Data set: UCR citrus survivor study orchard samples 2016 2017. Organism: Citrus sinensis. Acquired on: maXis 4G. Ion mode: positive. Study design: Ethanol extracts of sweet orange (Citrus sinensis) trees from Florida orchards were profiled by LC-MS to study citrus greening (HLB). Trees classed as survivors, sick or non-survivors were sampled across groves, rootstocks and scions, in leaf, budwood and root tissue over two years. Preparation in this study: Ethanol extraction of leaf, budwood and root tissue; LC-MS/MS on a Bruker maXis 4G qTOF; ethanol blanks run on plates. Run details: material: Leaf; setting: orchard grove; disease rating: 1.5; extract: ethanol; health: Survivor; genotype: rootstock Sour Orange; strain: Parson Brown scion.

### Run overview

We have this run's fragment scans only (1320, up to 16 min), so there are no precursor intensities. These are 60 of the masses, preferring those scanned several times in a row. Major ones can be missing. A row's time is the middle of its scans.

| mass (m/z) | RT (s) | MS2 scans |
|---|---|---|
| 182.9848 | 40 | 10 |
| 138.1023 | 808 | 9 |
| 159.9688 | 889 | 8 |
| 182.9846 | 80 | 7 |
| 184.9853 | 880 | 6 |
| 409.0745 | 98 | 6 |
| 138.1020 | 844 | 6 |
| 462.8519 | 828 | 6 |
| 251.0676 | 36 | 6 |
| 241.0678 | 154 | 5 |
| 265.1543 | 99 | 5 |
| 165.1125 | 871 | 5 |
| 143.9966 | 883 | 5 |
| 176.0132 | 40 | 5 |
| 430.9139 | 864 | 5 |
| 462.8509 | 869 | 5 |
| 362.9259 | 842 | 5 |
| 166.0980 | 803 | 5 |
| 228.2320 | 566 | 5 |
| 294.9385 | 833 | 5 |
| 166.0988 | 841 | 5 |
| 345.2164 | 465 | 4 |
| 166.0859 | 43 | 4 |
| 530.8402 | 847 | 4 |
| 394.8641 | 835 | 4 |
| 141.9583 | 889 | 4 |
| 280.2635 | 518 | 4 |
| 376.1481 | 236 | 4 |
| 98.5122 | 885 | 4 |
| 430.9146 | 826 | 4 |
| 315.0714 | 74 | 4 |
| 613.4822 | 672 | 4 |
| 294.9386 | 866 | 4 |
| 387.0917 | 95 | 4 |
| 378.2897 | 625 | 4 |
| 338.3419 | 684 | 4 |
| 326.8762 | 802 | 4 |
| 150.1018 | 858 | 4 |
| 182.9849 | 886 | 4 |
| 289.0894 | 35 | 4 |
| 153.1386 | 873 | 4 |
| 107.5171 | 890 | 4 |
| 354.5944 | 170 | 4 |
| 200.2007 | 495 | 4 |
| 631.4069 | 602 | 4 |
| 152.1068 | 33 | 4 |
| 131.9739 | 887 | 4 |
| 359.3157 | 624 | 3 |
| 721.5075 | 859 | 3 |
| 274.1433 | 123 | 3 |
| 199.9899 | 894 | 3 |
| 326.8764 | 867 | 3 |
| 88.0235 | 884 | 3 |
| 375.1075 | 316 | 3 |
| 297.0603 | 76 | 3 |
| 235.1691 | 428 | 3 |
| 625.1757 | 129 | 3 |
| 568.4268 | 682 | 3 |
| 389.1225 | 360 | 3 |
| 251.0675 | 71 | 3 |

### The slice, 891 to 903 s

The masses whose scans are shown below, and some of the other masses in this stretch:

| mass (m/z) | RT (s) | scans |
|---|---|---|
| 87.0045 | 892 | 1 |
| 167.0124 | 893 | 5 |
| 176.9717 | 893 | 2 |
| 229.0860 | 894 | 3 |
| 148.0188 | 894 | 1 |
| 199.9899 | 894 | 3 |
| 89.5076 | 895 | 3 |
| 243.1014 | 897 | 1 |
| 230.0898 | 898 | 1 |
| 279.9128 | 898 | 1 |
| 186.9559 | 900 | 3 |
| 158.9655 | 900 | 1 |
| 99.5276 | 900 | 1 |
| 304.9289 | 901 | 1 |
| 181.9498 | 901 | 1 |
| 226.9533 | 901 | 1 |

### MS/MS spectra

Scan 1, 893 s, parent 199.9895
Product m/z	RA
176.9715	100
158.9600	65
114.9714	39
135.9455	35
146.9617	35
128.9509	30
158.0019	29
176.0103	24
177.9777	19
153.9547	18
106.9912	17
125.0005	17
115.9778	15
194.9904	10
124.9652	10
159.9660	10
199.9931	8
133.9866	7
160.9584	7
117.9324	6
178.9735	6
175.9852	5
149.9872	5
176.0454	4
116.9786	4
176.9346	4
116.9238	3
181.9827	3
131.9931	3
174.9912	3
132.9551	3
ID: Likely inorganic or metal-containing ion.

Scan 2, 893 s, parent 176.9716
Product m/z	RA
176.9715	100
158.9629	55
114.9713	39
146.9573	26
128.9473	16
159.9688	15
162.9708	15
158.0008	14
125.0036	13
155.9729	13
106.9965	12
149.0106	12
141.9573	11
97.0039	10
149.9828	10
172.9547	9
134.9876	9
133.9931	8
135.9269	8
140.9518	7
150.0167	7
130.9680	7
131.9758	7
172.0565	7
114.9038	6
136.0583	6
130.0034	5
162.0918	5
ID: Likely formula CH6O6P2 ([M+H]+, ion CH7O6P2+).

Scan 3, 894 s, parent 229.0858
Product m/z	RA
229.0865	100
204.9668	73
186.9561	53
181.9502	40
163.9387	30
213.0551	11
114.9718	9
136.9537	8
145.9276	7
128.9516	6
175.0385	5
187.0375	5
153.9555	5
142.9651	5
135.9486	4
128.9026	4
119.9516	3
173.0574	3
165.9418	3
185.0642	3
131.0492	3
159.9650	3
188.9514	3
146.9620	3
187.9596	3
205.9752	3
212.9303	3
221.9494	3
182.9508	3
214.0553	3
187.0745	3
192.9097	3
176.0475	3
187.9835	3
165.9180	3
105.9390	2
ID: Likely formula C14H12O3 ([M+H]+, ion C14H13O3+). Much of the strong signal is not assigned to this ion.

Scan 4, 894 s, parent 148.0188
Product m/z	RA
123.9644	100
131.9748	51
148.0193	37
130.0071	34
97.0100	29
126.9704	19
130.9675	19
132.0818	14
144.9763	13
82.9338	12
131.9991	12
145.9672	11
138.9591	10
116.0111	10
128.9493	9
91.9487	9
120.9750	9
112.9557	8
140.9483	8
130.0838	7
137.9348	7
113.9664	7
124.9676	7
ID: Likely inorganic or metal-containing ion. This scan alone may not settle the call.

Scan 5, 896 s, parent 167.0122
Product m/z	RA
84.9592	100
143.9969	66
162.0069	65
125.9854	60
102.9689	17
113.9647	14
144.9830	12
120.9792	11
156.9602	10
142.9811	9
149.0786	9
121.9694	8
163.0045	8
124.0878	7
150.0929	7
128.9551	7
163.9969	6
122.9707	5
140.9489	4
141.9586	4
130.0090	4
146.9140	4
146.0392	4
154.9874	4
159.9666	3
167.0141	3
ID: Probably not a sample metabolite as such: calcium adduct ion, CaC5H7N2O2+. This scan alone may not settle the call.

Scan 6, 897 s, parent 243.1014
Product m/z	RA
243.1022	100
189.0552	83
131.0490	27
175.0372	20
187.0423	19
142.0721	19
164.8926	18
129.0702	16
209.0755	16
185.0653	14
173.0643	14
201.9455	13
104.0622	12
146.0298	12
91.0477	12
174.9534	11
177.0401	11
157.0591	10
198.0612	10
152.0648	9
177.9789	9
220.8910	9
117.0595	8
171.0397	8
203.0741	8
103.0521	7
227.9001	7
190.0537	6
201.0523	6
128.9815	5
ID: The ion is C15H15O3+.

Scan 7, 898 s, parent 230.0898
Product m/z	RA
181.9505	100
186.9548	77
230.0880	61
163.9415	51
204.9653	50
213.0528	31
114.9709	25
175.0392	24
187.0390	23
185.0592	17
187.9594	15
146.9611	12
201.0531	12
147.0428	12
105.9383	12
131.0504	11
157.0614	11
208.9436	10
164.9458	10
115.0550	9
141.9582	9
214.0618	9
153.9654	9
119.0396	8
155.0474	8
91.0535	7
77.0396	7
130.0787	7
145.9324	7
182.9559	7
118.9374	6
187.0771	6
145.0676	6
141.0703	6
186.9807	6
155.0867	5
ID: Best ion formula, uncertain: C14H13O3+. What was isolated is the M+1 isotope of that ion.

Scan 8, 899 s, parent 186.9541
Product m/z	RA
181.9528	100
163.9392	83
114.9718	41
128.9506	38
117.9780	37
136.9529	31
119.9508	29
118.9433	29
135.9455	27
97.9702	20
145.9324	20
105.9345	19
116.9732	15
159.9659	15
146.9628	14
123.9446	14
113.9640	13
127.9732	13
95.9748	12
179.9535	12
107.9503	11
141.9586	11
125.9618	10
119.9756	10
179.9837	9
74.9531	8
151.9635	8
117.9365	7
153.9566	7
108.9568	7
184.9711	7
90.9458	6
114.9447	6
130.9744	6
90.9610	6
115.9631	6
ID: Likely inorganic or metal-containing ion.

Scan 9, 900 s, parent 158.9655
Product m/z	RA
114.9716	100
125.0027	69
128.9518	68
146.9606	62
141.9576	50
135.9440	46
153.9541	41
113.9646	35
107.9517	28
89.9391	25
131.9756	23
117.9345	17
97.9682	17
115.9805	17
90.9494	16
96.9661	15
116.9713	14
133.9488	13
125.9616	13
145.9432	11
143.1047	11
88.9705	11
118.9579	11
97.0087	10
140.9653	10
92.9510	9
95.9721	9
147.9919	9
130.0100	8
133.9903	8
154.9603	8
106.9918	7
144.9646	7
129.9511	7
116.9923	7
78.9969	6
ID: Likely salt cluster ion.

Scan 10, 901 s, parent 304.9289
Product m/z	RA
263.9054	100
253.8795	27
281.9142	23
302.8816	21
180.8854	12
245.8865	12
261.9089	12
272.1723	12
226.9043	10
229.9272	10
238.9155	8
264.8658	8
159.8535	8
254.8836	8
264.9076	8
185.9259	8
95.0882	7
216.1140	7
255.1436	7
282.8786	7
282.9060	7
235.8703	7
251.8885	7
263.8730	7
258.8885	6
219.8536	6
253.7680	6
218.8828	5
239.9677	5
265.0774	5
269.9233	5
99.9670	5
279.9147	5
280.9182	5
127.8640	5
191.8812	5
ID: Likely inorganic or metal-containing ion. This scan alone may not settle the call.

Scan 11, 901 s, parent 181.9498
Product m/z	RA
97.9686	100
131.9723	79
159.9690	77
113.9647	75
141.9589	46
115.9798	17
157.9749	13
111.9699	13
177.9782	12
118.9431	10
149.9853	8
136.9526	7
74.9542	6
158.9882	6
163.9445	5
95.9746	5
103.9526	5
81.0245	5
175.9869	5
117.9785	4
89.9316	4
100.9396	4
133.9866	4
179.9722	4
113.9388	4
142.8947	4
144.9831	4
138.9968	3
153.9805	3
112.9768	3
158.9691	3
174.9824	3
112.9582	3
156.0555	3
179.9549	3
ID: Likely inorganic or metal-containing ion.

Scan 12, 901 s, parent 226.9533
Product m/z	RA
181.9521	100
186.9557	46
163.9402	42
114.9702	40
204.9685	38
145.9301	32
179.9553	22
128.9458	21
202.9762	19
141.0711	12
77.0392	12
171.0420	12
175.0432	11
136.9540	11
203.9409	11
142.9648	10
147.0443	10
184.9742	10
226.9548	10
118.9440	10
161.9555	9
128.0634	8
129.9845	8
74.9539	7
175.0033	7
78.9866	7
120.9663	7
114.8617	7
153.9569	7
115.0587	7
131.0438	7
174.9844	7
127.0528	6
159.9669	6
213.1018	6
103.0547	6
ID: No annotation.

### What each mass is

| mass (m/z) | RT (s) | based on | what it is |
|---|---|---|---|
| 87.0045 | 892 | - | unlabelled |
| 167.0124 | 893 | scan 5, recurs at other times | probably a calcium adduct ion (perhaps background, or a peak's tail) |
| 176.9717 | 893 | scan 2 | probably CH6O6P2 [M+H]+ |
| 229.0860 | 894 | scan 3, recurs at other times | probably C14H12O3 [M+H]+ (the spectrum may be mixed) (perhaps background, or a peak's tail) |
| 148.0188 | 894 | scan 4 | probably an inorganic or metal-containing ion |
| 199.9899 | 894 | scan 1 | probably an inorganic or metal-containing ion |
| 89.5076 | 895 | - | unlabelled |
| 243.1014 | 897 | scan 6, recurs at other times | probably C15H15O3+ (perhaps background, or a peak's tail) |
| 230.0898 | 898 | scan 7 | perhaps an isotope peak of C14H13O3+ |
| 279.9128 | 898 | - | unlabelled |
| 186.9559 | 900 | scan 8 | probably an inorganic or metal-containing ion |
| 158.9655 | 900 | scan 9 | probably a salt cluster ion |
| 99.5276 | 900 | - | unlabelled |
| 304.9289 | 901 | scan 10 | probably an inorganic or metal-containing ion |
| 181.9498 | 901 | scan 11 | probably an inorganic or metal-containing ion |
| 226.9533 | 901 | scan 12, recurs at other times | unlabelled (perhaps background, or a peak's tail) |